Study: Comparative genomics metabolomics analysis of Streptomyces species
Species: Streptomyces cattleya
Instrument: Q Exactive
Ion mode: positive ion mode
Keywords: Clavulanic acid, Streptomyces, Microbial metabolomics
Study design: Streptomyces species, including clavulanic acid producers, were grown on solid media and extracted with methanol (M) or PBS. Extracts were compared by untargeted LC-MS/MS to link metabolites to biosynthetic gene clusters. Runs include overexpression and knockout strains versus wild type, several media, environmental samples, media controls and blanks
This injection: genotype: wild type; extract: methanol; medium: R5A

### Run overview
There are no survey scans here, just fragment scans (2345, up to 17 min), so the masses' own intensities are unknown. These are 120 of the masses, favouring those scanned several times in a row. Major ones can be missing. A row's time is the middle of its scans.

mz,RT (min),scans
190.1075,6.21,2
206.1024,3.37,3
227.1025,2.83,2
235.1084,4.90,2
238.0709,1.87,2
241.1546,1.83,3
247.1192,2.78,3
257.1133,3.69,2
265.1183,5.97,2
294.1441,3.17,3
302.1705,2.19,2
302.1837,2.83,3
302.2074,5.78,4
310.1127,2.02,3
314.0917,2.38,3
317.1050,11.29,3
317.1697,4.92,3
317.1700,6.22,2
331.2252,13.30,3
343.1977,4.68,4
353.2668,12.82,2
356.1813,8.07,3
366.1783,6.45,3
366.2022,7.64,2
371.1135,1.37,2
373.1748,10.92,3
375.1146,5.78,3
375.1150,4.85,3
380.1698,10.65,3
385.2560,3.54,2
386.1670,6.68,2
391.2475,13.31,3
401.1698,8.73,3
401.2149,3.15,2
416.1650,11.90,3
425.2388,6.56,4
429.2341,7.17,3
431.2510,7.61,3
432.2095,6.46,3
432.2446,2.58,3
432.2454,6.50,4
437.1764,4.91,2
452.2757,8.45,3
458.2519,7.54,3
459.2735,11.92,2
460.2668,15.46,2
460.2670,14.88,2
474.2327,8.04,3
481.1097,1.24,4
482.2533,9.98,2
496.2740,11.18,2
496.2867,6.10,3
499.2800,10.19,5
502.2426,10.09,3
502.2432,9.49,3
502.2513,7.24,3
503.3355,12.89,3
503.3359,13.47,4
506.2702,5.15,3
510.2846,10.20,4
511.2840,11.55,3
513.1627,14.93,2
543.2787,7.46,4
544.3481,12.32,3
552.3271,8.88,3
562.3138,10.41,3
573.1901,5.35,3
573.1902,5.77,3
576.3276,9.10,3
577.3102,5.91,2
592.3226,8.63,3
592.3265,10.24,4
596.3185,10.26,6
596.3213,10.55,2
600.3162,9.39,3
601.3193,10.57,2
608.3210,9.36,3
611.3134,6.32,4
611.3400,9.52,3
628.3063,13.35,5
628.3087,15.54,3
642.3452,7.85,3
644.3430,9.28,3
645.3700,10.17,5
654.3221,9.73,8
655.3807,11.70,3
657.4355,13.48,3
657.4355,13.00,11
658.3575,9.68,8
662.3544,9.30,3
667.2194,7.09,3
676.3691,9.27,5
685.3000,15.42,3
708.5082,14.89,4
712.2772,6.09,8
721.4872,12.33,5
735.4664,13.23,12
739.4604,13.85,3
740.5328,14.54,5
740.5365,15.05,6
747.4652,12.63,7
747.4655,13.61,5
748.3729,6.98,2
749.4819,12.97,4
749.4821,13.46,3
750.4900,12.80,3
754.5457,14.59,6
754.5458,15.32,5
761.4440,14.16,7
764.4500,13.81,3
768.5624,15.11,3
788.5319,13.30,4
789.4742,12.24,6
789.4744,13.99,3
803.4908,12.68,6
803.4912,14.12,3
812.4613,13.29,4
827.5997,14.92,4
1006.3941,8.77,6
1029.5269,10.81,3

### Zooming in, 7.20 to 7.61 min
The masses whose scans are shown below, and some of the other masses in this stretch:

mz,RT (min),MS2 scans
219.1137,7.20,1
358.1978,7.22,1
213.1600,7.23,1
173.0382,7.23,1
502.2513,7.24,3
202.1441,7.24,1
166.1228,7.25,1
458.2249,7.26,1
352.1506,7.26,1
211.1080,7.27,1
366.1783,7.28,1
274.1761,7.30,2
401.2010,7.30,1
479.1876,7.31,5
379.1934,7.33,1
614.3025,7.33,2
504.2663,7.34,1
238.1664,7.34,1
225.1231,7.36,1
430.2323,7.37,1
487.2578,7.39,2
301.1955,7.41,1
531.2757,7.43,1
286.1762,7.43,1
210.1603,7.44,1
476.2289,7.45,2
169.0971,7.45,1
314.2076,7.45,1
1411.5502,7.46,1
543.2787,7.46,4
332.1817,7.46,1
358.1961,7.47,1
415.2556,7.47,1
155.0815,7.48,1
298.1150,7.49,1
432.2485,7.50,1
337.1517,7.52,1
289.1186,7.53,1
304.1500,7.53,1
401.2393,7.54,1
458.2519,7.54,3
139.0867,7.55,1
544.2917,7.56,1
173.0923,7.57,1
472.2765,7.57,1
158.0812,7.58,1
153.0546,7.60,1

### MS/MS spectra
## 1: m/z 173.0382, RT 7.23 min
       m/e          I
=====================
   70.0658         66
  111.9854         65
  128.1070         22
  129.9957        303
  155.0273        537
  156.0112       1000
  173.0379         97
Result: Ion C6H9N2O2S+, likely [M+H]+ of C6H8N2O2S; structure open. Confidence 0.93.
Possible structures for C6H8N2O2S [M+H]+ (probability):
10% 2-aminoethyl 1,3-thiazole-4-carboxylate, NCCOC(=O)c1cscn1
90% something else
Peak assignments:
70.0658 C4H8N+
111.9854 C4H2NOS+ (loss of C2H7NO)
129.9957 C4H4NO2S+ (loss of C2H5N)
155.0273 C6H7N2OS+ (loss of H2O)
156.0112 C6H6NO2S+ (loss of NH3)
173.0379 C6H9N2O2S+ precursor

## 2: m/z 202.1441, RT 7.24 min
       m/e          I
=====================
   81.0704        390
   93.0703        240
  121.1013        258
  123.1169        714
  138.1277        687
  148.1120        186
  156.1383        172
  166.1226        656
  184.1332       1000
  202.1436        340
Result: Ion C10H20NO3+, likely [M+H]+ of C10H19NO3; structure open. Confidence 0.78.
Possible structures for C10H19NO3 [M+H]+ (probability):
10% 10-amino-9-oxodecanoic acid, NCC(=O)CCCCCCCC(=O)O
90% something else
Peak assignments:
81.0704 C6H9+
93.0703 C7H9+
121.1013 C9H13+
123.1169 C9H15+ (loss of CH5NO3)
138.1277 C9H16N+ (loss of CH2O2 + H2O)
148.1120 C10H14N+ (loss of 3 H2O)
156.1383 C9H18NO+ (loss of CH2O2)
166.1226 C10H16NO+ (loss of 2 H2O)
184.1332 C10H18NO2+ (loss of H2O)
202.1436 C10H20NO3+ precursor

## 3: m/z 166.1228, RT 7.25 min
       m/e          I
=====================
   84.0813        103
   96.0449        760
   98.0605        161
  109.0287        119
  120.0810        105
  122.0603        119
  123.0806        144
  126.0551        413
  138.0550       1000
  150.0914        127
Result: Composition C10H16NO+; not identified further. Possibly formed in the source. Confidence 0.91.
Peak assignments:
84.0813 C5H10N+ (loss of C5H6O)
96.0449 C5H6NO+ (loss of C5H10)
98.0605 C5H8NO+ (loss of C5H8)
120.0810 C8H10N+ (loss of C2H6O)
122.0603 C7H8NO+ (loss of C3H8)
123.0806 C8H11O+ (loss of C2H5N)
150.0914 C9H12NO+ (loss of CH4)

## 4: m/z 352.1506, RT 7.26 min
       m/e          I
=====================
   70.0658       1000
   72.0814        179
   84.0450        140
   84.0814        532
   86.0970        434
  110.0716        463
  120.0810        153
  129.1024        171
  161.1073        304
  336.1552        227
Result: Low-mass fragments fit 161.1073 C10H13N2+, 129.1024 C6H13N2O+, 120.0810 C8H10N+, 110.0716 C5H8N3+, 86.0970 C5H12N+, 84.0814 C5H10N+, 84.0450 C4H6NO+. Possible markers: 120.0810 (phenylalanine immonium), 110.0716 (histidine immonium), 86.0970 (leucine or isoleucine immonium). No formula scored well. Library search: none.

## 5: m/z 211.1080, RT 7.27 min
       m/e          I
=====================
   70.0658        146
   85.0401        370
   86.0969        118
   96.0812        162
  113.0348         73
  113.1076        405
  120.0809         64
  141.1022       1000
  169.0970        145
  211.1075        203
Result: Composition C10H15N2O3+; not identified further. Confidence 0.94. Likely class: Carboxylic acids and derivatives.
Peak assignments:
70.0658 C4H8N+
85.0401 C3H5N2O+
86.0969 C5H12N+
96.0812 C6H10N+
113.0348 C4H5N2O2+ (loss of C6H10O)
113.1076 C6H13N2+ (loss of C4H2O3)
120.0809 C8H10N+ (loss of C2H5NO3)
141.1022 C7H13N2O+ (loss of C3H2O2)
169.0970 C8H13N2O2+ (loss of C2H2O)
211.1075 C10H15N2O3+ precursor

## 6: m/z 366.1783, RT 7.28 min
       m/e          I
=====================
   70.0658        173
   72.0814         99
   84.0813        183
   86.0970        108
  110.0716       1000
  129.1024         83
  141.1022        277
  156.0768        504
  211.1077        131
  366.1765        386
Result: Ion C16H24N5O5+, likely [M+H]+ of C16H23N5O5; structure open. Confidence 0.92.
Peak assignments:
70.0658 C4H8N+
72.0814 C4H10N+
84.0813 C5H10N+
86.0970 C5H12N+
110.0716 C5H8N3+
129.1024 C6H13N2O+
141.1022 C7H13N2O+
156.0768 C6H10N3O2+
211.1077 C10H15N2O3+
366.1765 C16H24N5O5+ precursor

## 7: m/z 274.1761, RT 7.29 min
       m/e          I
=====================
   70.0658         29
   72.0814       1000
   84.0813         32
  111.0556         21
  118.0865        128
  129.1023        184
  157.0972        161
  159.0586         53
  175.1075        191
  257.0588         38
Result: Ion C12H24N3O4+, likely [M+H]+ of C12H23N3O4; structure open. Confidence 0.99.
Possible structures for C12H23N3O4 [M+H]+ (probability):
50% Val-Gly-Val, CC(C)C(N)C(=O)NCC(=O)NC(C(=O)O)C(C)C
50% something else
Peak assignments:
72.0814 C4H10N+
118.0865 C5H12NO2+
129.1023 C6H13N2O+
157.0972 C7H13N2O2+
175.1075 C7H15N2O3+ (loss of C5H9NO)

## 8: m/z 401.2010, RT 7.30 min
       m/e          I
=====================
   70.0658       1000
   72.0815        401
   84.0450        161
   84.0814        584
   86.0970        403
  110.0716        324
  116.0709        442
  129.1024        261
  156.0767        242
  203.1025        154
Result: Low-mass fragments fit 156.0767 C6H10N3O2+, 129.1024 C6H13N2O+, 116.0709 C5H10NO2+, 110.0716 C5H8N3+, 86.0970 C5H12N+, 84.0814 C5H10N+, 84.0450 C4H6NO+. Possible markers: 110.0716 (histidine immonium), 86.0970 (leucine or isoleucine immonium), 84.0814 (lysine or pipecolate immonium). No formula scored well. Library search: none.

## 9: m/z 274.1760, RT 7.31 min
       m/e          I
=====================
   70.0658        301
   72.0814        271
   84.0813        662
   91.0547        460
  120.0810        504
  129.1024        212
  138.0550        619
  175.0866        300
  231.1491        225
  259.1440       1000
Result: Ion C12H24N3O4+, likely [M+H]+ of C12H23N3O4; structure open. This scan alone may not settle the call. Confidence 0.93.
Possible structures for C12H23N3O4 [M+H]+ (probability):
45% Val-Gly-Val, CC(C)C(N)C(=O)NCC(=O)NC(C(=O)O)C(C)C
55% something else
Peak assignments:
70.0658 C4H8N+
72.0814 C4H10N+
84.0813 C5H10N+
91.0547 C7H7+
120.0810 C8H10N+
129.1024 C6H13N2O+
138.0550 C7H8NO2+
175.0866 C10H11N2O+

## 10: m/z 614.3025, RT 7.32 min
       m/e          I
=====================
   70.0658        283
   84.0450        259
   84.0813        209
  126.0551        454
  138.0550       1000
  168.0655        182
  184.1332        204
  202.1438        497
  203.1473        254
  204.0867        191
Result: Low-mass fragments fit 168.0655 C8H10NO3+, 138.0550 C7H8NO2+, 126.0551 C6H8NO2+, 84.0813 C5H10N+, 84.0450 C4H6NO+. Possible markers: 84.0813 (lysine or pipecolate immonium), 84.0450 (glutamate or glutamine fragment). No formula scored well. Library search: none.

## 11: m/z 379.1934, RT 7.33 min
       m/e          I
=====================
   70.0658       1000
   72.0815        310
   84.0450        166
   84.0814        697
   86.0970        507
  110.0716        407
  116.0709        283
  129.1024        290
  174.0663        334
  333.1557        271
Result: Low-mass fragments fit 129.1024 C6H13N2O+, 116.0709 C5H10NO2+, 110.0716 C5H8N3+, 86.0970 C5H12N+, 84.0814 C5H10N+, 84.0450 C4H6NO+. Possible markers: 110.0716 (histidine immonium), 86.0970 (leucine or isoleucine immonium), 84.0814 (lysine or pipecolate immonium). No formula scored well. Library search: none.

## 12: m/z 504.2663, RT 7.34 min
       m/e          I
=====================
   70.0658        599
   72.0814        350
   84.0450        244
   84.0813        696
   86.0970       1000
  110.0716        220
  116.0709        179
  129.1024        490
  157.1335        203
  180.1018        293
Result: Ion C21H38N5O9+, likely [M+H]+ of C21H37N5O9; structure open. This scan alone may not settle the call. Confidence 0.87.
Peak assignments:
70.0658 C4H8N+
72.0814 C4H10N+
84.0450 C4H6NO+
84.0813 C5H10N+
86.0970 C5H12N+
110.0716 C5H8N3+
116.0709 C5H10NO2+
129.1024 C6H13N2O+
157.1335 C8H17N2O+
180.1018 C10H14NO2+

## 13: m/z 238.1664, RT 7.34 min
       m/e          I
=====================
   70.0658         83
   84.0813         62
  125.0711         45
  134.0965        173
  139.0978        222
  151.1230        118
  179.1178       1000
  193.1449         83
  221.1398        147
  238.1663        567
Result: Ion C11H20N5O+, likely [M+H]+ of C11H19N5O; structure open. Confidence 0.81.
Peak assignments:
70.0658 C4H8N+
84.0813 C5H10N+
125.0711 C6H9N2O+
134.0965 C9H12N+
139.0978 C6H11N4+ (loss of C5H9NO)
151.1230 C9H15N2+ (loss of C2H5N3O)
179.1178 C10H15N2O+ (loss of CH5N3)
193.1449 C10H17N4+ (loss of CH3NO)
238.1663 C11H20N5O+ precursor

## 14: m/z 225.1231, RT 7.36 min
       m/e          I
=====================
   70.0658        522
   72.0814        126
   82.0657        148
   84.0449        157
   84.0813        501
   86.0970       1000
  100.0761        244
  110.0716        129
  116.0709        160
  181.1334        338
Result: Ion C11H17N2O3+, likely [M+H]+ of C11H16N2O3; structure open. Confidence 0.84. Likely class: Carboxylic acids and derivatives.
Possible structures for C11H16N2O3 [M+H]+ (probability):
14% O=C(O)C1CCCN1C(=O)C1CC=CCN1 (in silico)
86% something else
Peak assignments:
70.0658 C4H8N+
72.0814 C4H10N+
82.0657 C5H8N+
84.0449 C4H6NO+
84.0813 C5H10N+
86.0970 C5H12N+
100.0761 C5H10NO+
116.0709 C5H10NO2+
181.1334 C10H17N2O+ (loss of CO2)

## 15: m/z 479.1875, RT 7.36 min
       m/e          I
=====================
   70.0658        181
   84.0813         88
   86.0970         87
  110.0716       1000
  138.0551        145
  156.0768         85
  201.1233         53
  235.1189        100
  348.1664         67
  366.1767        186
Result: Composition C19H31N2O12+; not identified further. This scan alone may not settle the call.

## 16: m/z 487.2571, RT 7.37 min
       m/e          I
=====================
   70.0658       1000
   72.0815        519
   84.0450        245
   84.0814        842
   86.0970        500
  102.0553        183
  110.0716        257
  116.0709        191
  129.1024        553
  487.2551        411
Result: Low-mass fragments fit 129.1024 C6H13N2O+, 116.0709 C5H10NO2+, 110.0716 C5H8N3+, 102.0553 C4H8NO2+, 86.0970 C5H12N+, 84.0814 C5H10N+, 84.0450 C4H6NO+. Possible markers: 110.0716 (histidine immonium), 86.0970 (leucine or isoleucine immonium), 84.0814 (lysine or pipecolate immonium). No formula scored well. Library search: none.

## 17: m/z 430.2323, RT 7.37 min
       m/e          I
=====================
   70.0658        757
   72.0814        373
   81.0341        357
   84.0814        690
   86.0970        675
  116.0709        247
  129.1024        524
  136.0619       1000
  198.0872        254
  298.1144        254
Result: Low-mass fragments fit 136.0619 C5H6N5+, 129.1024 C6H13N2O+, 116.0709 C5H10NO2+, 86.0970 C5H12N+, 84.0814 C5H10N+, 81.0341 C5H5O+. Possible markers: 136.0619 (protonated adenine), 86.0970 (leucine or isoleucine immonium), 84.0814 (lysine or pipecolate immonium). No formula scored well. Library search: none.

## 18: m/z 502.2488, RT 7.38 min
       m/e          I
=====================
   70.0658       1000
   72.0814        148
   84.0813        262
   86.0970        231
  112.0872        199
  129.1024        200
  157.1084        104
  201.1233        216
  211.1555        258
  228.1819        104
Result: Best ion formula, uncertain: C21H36N5O9+. This scan alone may not settle the call. Confidence 0.59.
Peak assignments:
70.0658 C4H8N+
72.0814 C4H10N+
84.0813 C5H10N+
86.0970 C5H12N+
112.0872 C5H10N3+
129.1024 C6H13N2O+
157.1084 C6H13N4O+
201.1233 C9H17N2O3+
211.1555 C10H19N4O+
228.1819 C10H22N5O+

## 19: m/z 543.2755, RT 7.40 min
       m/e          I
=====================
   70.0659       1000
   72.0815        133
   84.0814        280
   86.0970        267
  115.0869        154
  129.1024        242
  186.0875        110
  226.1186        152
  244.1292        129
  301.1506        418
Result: Best ion formula, uncertain: C23H39N6O9+. This scan alone may not settle the call. Confidence 0.66.
Peak assignments:
70.0659 C4H8N+
72.0815 C4H10N+
84.0814 C5H10N+
86.0970 C5H12N+
115.0869 C5H11N2O+
129.1024 C6H13N2O+
186.0875 C7H12N3O3+
226.1186 C10H16N3O3+
244.1292 C10H18N3O4+

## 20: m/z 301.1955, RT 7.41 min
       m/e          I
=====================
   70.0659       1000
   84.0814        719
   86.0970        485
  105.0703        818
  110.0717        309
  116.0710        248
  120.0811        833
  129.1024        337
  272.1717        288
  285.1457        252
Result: Low-mass fragments fit 129.1024 C6H13N2O+, 116.0710 C5H10NO2+, 105.0703 C8H9+, 86.0970 C5H12N+, 84.0814 C5H10N+. Possible markers: 86.0970 (leucine or isoleucine immonium), 84.0814 (lysine or pipecolate immonium). No formula scored well. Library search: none.

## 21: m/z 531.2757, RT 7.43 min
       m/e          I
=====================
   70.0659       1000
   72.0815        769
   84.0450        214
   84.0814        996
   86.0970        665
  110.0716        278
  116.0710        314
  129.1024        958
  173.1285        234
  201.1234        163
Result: Ion C22H39N6O9+, likely [M+H]+ of C22H38N6O9; structure open. This scan alone may not settle the call. Confidence 0.87.
Peak assignments:
70.0659 C4H8N+
72.0815 C4H10N+
84.0450 C4H6NO+
84.0814 C5H10N+
86.0970 C5H12N+
110.0716 C5H8N3+
116.0710 C5H10NO2+
129.1024 C6H13N2O+
173.1285 C8H17N2O2+
201.1234 C9H17N2O3+

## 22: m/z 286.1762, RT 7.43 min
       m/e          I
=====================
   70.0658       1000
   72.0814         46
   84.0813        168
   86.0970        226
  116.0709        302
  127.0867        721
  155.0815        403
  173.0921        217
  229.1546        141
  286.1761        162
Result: Ion C13H24N3O4+, likely [M+H]+ of C13H23N3O4; structure open. Confidence 0.99.
Possible structures for C13H23N3O4 [M+H]+ (probability):
16% Gly-Pro-Ile, CCC(C)C(NC(=O)C1CCCN1C(=O)CN)C(=O)O
10% Gly-Pro-Leu, CC(C)CC(NC(=O)C1CCCN1C(=O)CN)C(=O)O
74% something else
Peak assignments:
70.0658 C4H8N+
72.0814 C4H10N+
84.0813 C5H10N+
86.0970 C5H12N+
116.0709 C5H10NO2+
127.0867 C6H11N2O+
155.0815 C7H11N2O2+
173.0921 C7H13N2O3+
229.1546 C11H21N2O3+ (loss of C2H3NO)
286.1761 C13H24N3O4+ precursor

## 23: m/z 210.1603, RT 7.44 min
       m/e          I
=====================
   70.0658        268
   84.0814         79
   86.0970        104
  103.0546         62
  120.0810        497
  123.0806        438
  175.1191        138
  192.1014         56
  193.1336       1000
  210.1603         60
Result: Best ion formula, uncertain: C11H20N3O+. Confidence 0.60.
Peak assignments:
70.0658 C4H8N+
84.0814 C5H10N+
86.0970 C5H12N+
103.0546 C8H7+
120.0810 C8H10N+ (loss of C3H10N2O)
123.0806 C8H11O+ (loss of C3H9N3)
193.1336 C11H17N2O+ (loss of NH3)
210.1603 C11H20N3O+ precursor

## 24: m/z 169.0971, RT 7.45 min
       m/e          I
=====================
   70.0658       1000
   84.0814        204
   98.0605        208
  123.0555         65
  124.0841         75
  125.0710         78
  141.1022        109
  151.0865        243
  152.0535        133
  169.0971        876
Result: Tentatively Cyclo(-Ala-Pro), CC1N=C(O)C2CCCN2C1=O (C8H12N2O2, [M+H]+). Confidence 0.50.
Possible structures for C8H12N2O2 [M+H]+ (probability):
50% Cyclo(-Ala-Pro), CC1N=C(O)C2CCCN2C1=O
3% N-ethenyl-N-[2-[ethenyl(formyl)amino]ethyl]formamide, C=CN(C=O)CCN(C=C)C=O
3% 3-[2-[[(Z)-3-oxoprop-1-enyl]amino]ethylamino]prop-2-enal, O=CC=CNCCNC=CC=O
44% something else
Peak assignments:
70.0658 C4H8N+ (loss of C4H5NO2)
84.0814 C5H10N+ (loss of C3H3NO2)
98.0605 C5H8NO+ (loss of C3H5NO)
123.0555 C6H7N2O+ (loss of C2H6O)
125.0710 C6H9N2O+ (loss of C2H4O)
141.1022 C7H13N2O+ (loss of CO)
151.0865 C8H11N2O+ (loss of H2O)
169.0971 C8H13N2O2+ precursor

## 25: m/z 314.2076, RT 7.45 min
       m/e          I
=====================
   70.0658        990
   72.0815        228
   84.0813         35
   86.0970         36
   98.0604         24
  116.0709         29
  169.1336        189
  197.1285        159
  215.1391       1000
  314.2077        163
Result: Ion C15H28N3O4+, likely [M+H]+ of C15H27N3O4; structure open. Confidence 0.99.
Possible structures for C15H27N3O4 [M+H]+ (probability):
22% Val-Pro-Val, CC(C)C(N)C(=O)N1CCCC1C(=O)NC(C(=O)O)C(C)C
8% Pro-Val-Val, CC(C)C(NC(=O)C(NC(=O)C1CCCN1)C(C)C)C(=O)O
6% Val-Val-Pro, CC(C)C(N)C(=O)NC(C(=O)N1CCCC1C(=O)O)C(C)C
64% something else
Peak assignments:
70.0658 C4H8N+
72.0815 C4H10N+
169.1336 C9H17N2O+
197.1285 C10H17N2O2+
215.1391 C10H19N2O3+ (loss of C5H9NO)
314.2077 C15H28N3O4+ precursor

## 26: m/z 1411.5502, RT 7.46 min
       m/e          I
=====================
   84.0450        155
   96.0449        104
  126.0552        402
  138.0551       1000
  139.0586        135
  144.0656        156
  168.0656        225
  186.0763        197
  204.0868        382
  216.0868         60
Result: Low-mass fragments fit 168.0656 C8H10NO3+, 144.0656 C6H10NO3+, 138.0551 C7H8NO2+, 126.0552 C6H8NO2+, 96.0449 C5H6NO+, 84.0450 C4H6NO+. Possible markers: 84.0450 (glutamate or glutamine fragment). No formula scored well. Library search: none.

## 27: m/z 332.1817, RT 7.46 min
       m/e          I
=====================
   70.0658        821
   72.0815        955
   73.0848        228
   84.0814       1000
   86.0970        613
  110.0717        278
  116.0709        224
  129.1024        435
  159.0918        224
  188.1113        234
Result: Best ion formula, uncertain: C14H26N3O6+. Confidence 0.63.
Peak assignments:
70.0658 C4H8N+
72.0815 C4H10N+
84.0814 C5H10N+
86.0970 C5H12N+
110.0717 C5H8N3+
116.0709 C5H10NO2+
129.1024 C6H13N2O+
159.0918 C10H11N2+

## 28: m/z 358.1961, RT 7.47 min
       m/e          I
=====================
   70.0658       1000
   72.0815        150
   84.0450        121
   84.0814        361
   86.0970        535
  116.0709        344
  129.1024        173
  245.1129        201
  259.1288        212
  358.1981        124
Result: Ion C16H28N3O6+, likely [M+H]+ of C16H27N3O6; structure open. Confidence 0.93.
Peak assignments:
70.0658 C4H8N+
72.0815 C4H10N+
84.0450 C4H6NO+
84.0814 C5H10N+
86.0970 C5H12N+
116.0709 C5H10NO2+
129.1024 C6H13N2O+
245.1129 C10H17N2O5+
259.1288 C11H19N2O5+ (loss of C5H9NO)
358.1981 C16H28N3O6+ precursor

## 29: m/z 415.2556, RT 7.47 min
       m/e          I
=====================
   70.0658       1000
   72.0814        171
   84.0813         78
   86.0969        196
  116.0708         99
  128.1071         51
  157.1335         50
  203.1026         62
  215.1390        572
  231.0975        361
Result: Ion C19H35N4O6+, likely [M+H]+ of C19H34N4O6; structure open. Confidence 0.92.
Peak assignments:
70.0658 C4H8N+
72.0814 C4H10N+
84.0813 C5H10N+
86.0969 C5H12N+
116.0708 C5H10NO2+
128.1071 C7H14NO+
157.1335 C8H17N2O+
203.1026 C8H15N2O4+
215.1390 C10H19N2O3+
231.0975 C9H15N2O5+

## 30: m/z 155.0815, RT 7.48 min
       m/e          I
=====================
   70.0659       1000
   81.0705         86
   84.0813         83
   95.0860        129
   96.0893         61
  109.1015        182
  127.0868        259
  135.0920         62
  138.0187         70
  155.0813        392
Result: Composition C7H11N2O2+; not identified further. Confidence 1.00.
Possible structures for C7H10N2O2 [M+H]+ (probability):
18% Cyclo-prolylglycine, O=C1NCC(=O)N2CCCC12
8% 3-prop-2-enylpiperazine-2,5-dione, C=CCC1NC(=O)CNC1=O
4% 3-propan-2-ylidenepiperazine-2,5-dione, CC(C)=C1NC(=O)CNC1=O
70% something else
Peak assignments:
70.0659 C4H8N+ (loss of C3H3NO2)
81.0705 C6H9+ (loss of CH2N2O2)
84.0813 C5H10N+ (loss of C2HNO2)
127.0868 C6H11N2O+ (loss of CO)
155.0813 C7H11N2O2+ precursor

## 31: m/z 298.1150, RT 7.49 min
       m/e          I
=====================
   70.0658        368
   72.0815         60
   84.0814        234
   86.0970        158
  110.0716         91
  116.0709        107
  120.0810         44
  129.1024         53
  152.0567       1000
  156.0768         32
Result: Best ion formula, uncertain: C11H16N5O5+. The call may need more than this one scan. Confidence 0.50.
Peak assignments:
70.0658 C4H8N+
72.0815 C4H10N+
84.0814 C5H10N+
86.0970 C5H12N+
110.0716 C5H8N3+
116.0709 C5H10NO2+
120.0810 C8H10N+
129.1024 C6H13N2O+
152.0567 C5H6N5O+

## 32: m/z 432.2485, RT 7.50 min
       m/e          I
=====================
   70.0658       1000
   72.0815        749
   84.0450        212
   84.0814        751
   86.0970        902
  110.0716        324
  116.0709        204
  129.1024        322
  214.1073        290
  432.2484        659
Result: Low-mass fragments fit 129.1024 C6H13N2O+, 116.0709 C5H10NO2+, 110.0716 C5H8N3+, 86.0970 C5H12N+, 84.0814 C5H10N+, 84.0450 C4H6NO+. Possible markers: 110.0716 (histidine immonium), 86.0970 (leucine or isoleucine immonium), 84.0814 (lysine or pipecolate immonium). No formula scored well. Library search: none.

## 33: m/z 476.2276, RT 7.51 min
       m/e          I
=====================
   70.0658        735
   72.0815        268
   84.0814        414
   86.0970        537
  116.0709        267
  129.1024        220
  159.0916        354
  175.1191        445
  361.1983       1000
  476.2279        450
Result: Low-mass fragments fit 159.0916 C10H11N2+, 129.1024 C6H13N2O+, 116.0709 C5H10NO2+, 86.0970 C5H12N+, 84.0814 C5H10N+. Possible markers: 159.0916 (tryptophan immonium), 86.0970 (leucine or isoleucine immonium), 84.0814 (lysine or pipecolate immonium). No formula scored well. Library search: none.

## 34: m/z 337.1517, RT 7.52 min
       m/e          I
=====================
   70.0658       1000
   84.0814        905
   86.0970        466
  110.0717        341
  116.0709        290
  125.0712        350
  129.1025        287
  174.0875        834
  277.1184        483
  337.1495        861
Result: Low-mass fragments fit 174.0875 C6H12N3O3+, 129.1025 C6H13N2O+, 125.0712 C6H9N2O+, 116.0709 C5H10NO2+, 110.0717 C5H8N3+, 86.0970 C5H12N+, 84.0814 C5H10N+. Possible markers: 110.0717 (histidine immonium), 86.0970 (leucine or isoleucine immonium), 84.0814 (lysine or pipecolate immonium). No formula scored well. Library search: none.

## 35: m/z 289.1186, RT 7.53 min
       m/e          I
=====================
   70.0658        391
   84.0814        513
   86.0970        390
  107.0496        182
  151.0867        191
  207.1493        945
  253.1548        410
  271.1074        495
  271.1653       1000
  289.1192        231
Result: Ion C15H17N2O4+, likely [M+H]+ of C15H16N2O4; structure open. This scan alone may not settle the call. Confidence 0.89.
Peak assignments:
70.0658 C4H8N+
84.0814 C5H10N+
86.0970 C5H12N+
107.0496 C7H7O+
151.0867 C8H11N2O+
271.1074 C15H15N2O3+ (loss of H2O)
289.1192 C15H17N2O4+ precursor

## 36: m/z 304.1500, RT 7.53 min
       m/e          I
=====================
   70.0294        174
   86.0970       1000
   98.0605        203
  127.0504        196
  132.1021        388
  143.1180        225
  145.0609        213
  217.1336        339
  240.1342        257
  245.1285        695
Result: Ion C12H22N3O6+, likely [M+H]+ of C12H21N3O6; structure open. Confidence 0.97. Likely class: Polypeptides.
Possible structures for C12H21N3O6 [M+H]+ (probability):
14% Asp-Gly-Leu, CC(C)CC(NC(=O)CNC(=O)C(N)CC(=O)O)C(=O)O
8% Asp-Gly-Ile, CCC(C)C(NC(=O)CNC(=O)C(N)CC(=O)O)C(=O)O
78% something else
Peak assignments:
70.0294 C3H4NO+
86.0970 C5H12N+
98.0605 C5H8NO+
127.0504 C5H7N2O2+
132.1021 C6H14NO2+
143.1180 C7H15N2O+
145.0609 C5H9N2O3+
240.1342 C11H18N3O3+ (loss of CH2O2 + H2O)

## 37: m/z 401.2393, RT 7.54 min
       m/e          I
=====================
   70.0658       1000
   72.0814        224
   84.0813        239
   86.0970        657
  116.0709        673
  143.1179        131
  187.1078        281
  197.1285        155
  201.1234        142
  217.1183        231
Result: Ion C18H33N4O6+, likely [M+H]+ of C18H32N4O6; structure open. This scan alone may not settle the call. Confidence 0.90.
Peak assignments:
70.0658 C4H8N+
72.0814 C4H10N+
84.0813 C5H10N+
86.0970 C5H12N+
116.0709 C5H10NO2+
143.1179 C7H15N2O+
187.1078 C8H15N2O3+
197.1285 C10H17N2O2+
201.1234 C9H17N2O3+
217.1183 C9H17N2O4+

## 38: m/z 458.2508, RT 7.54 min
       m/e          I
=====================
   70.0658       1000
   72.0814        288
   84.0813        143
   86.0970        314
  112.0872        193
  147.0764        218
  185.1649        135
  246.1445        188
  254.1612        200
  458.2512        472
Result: Tentatively NC(N)=NCCCC(N)C(=O)N1CCCC1C(=O)NC(Cc1c[nH]c2ccccc12)C(=O)O or a related isomer (C22H31N7O4, [M+H]+). Confidence 0.51. Likely class: Carboxylic acids and derivatives.
Peak assignments:
70.0658 C4H8N+
72.0814 C4H10N+
84.0813 C5H10N+
86.0970 C5H12N+
112.0872 C5H10N3+
147.0764 C5H11N2O3+
185.1649 C10H21N2O+
246.1445 C10H20N3O4+
254.1612 C11H20N5O2+
458.2512 C22H32N7O4+ precursor

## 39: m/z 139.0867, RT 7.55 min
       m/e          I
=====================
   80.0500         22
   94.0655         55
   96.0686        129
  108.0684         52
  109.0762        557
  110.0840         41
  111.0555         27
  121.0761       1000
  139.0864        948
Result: Ion C7H11N2O+, likely [M+H]+ of C7H10N2O; structure open. Confidence 0.93.
Possible structures for C7H10N2O [M+H]+ (probability):
30% 2-(3-methylpyrazin-2-yl)ethanol, Cc1nccnc1CCO
21% 2-(6-methylpyrazin-2-yl)ethanol, Cc1cncc(CCO)n1
5% 2-(5-methylpyrazin-2-yl)ethanol, Cc1cnc(CCO)cn1
3% 3-(2-methyl-1H-imidazol-5-yl)prop-2-en-1-ol, Cc1ncc(C=CCO)[nH]1
41% something else
Peak assignments:
94.0655 C6H8N+ (loss of CH3NO)
109.0762 C6H9N2+ (loss of CH2O)
121.0761 C7H9N2+ (loss of H2O)
139.0864 C7H11N2O+ precursor

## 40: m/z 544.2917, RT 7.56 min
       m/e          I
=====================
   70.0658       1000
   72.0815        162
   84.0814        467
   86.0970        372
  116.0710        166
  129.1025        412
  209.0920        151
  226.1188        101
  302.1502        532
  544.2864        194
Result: Best ion formula, uncertain: C31H38N5O4+. Confidence 0.58.
Peak assignments:
70.0658 C4H8N+
72.0815 C4H10N+
84.0814 C5H10N+
86.0970 C5H12N+
116.0710 C5H10NO2+
129.1025 C6H13N2O+
209.0920 C10H13N2O3+
226.1188 C10H16N3O3+
302.1502 C16H20N3O3+
544.2864 C31H38N5O4+ precursor

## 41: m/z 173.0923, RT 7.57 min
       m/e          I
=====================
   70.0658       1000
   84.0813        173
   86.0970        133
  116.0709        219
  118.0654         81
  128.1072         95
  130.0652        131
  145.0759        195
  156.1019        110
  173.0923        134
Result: Ion C7H13N2O3+, likely [M+H]+ of C7H12N2O3; structure open. Confidence 0.94. Likely class: Carboxylic acids and derivatives.
Possible structures for C7H12N2O3 [M+H]+ (probability):
25% Glycyl-L-proline, NCC(=O)N1CCCC1C(=O)O
75% something else
Peak assignments:
70.0658 C4H8N+
84.0813 C5H10N+ (loss of C2H3NO3)
86.0970 C5H12N+ (loss of C2HNO3)
116.0709 C5H10NO2+ (loss of C2H3NO)
173.0923 C7H13N2O3+ precursor

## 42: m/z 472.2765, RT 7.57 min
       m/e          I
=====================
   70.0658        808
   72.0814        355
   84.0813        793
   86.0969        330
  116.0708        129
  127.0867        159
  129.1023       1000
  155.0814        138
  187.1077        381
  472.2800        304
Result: Best ion formula, uncertain: C21H38N5O7+. Confidence 0.54.
Peak assignments:
70.0658 C4H8N+
72.0814 C4H10N+
84.0813 C5H10N+
86.0969 C5H12N+
116.0708 C5H10NO2+
127.0867 C6H11N2O+
129.1023 C6H13N2O+
155.0814 C7H11N2O2+
187.1077 C8H15N2O3+
472.2800 C21H38N5O7+ precursor

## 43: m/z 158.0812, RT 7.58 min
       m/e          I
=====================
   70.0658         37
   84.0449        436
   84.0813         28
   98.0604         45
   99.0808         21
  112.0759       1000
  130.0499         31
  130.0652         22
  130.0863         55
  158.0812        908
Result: Composition C7H12NO3+; not identified further. Confidence 1.00. Likely class: Carboxylic acids and derivatives.
Possible structures (probability):
10% 2-(ethylamino)pentanedioic acid, CCNC(CCC(=O)O)C(=O)O as [M+H-H2O]+
6% 1-ethyl-5-oxopyrrolidine-2-carboxylic acid, CCN1C(=O)CCC1C(=O)O as [M+H]+
84% something else
Peak assignments:
84.0449 C4H6NO+ (loss of C3H6O2)
98.0604 C5H8NO+ (loss of C2H4O2)
112.0759 C6H10NO+ (loss of CH2O2)
130.0863 C6H12NO2+ (loss of CO)
158.0812 C7H12NO3+ precursor

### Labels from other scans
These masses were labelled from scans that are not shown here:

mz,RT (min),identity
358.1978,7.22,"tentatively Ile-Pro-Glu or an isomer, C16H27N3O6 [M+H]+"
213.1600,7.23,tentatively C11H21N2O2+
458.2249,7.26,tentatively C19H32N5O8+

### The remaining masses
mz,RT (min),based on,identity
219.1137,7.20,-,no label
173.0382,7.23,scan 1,probably C6H8N2O2S [M+H]+
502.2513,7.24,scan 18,tentatively C21H36N5O9+
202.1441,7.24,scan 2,probably C10H19NO3 [M+H]+
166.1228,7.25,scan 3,probably C10H16NO+
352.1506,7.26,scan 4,no label
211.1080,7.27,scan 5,C10H15N2O3+
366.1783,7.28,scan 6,probably C16H23N5O5 [M+H]+
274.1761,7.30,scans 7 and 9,probably C12H23N3O4 [M+H]+
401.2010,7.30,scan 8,no label
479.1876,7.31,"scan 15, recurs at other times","probably C19H31N2O12+ (perhaps background, or a peak's tail)"
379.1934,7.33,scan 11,no label
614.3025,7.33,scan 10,no label
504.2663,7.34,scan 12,probably C21H37N5O9 [M+H]+
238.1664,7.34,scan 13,probably C11H19N5O [M+H]+
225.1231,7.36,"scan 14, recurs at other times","probably C11H16N2O3 [M+H]+ (perhaps background, or a peak's tail)"
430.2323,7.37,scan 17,no label
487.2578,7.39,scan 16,no label
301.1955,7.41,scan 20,no label
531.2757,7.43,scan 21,probably C22H38N6O9 [M+H]+
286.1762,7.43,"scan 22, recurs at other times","probably C13H23N3O4 [M+H]+ (perhaps background, or a peak's tail)"
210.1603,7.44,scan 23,tentatively C11H20N3O+
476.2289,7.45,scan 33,no label
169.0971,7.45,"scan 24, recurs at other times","tentatively Cyclo(-Ala-Pro), C8H12N2O2 [M+H]+ (perhaps background, or a peak's tail)"
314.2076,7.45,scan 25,probably C15H27N3O4 [M+H]+
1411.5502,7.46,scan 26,no label
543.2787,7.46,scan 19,tentatively C23H39N6O9+
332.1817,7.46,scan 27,tentatively C14H26N3O6+
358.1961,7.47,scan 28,probably C16H27N3O6 [M+H]+
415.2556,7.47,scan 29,probably C19H34N4O6 [M+H]+
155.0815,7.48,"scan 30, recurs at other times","C7H11N2O2+ (perhaps background, or a peak's tail)"
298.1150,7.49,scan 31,tentatively C11H16N5O5+
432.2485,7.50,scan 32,no label
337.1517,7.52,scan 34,no label
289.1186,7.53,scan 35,probably C15H16N2O4 [M+H]+
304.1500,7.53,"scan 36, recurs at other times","probably C12H21N3O6 [M+H]+ (perhaps background, or a peak's tail)"
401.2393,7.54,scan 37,probably C18H32N4O6 [M+H]+
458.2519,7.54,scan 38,"tentatively NC(N)=NCCCC(N)C(=O)N1CCCC1C(=O)NC(Cc1c[nH]c2ccccc12)C(=O)O or an isomer, C22H31N7O4 [M+H]+"
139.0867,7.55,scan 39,probably C7H10N2O [M+H]+
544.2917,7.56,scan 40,tentatively C31H38N5O4+
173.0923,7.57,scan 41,probably C7H12N2O3 [M+H]+
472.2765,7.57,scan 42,tentatively C21H38N5O7+
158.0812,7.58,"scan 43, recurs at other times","C7H12NO3+ (perhaps background, or a peak's tail)"
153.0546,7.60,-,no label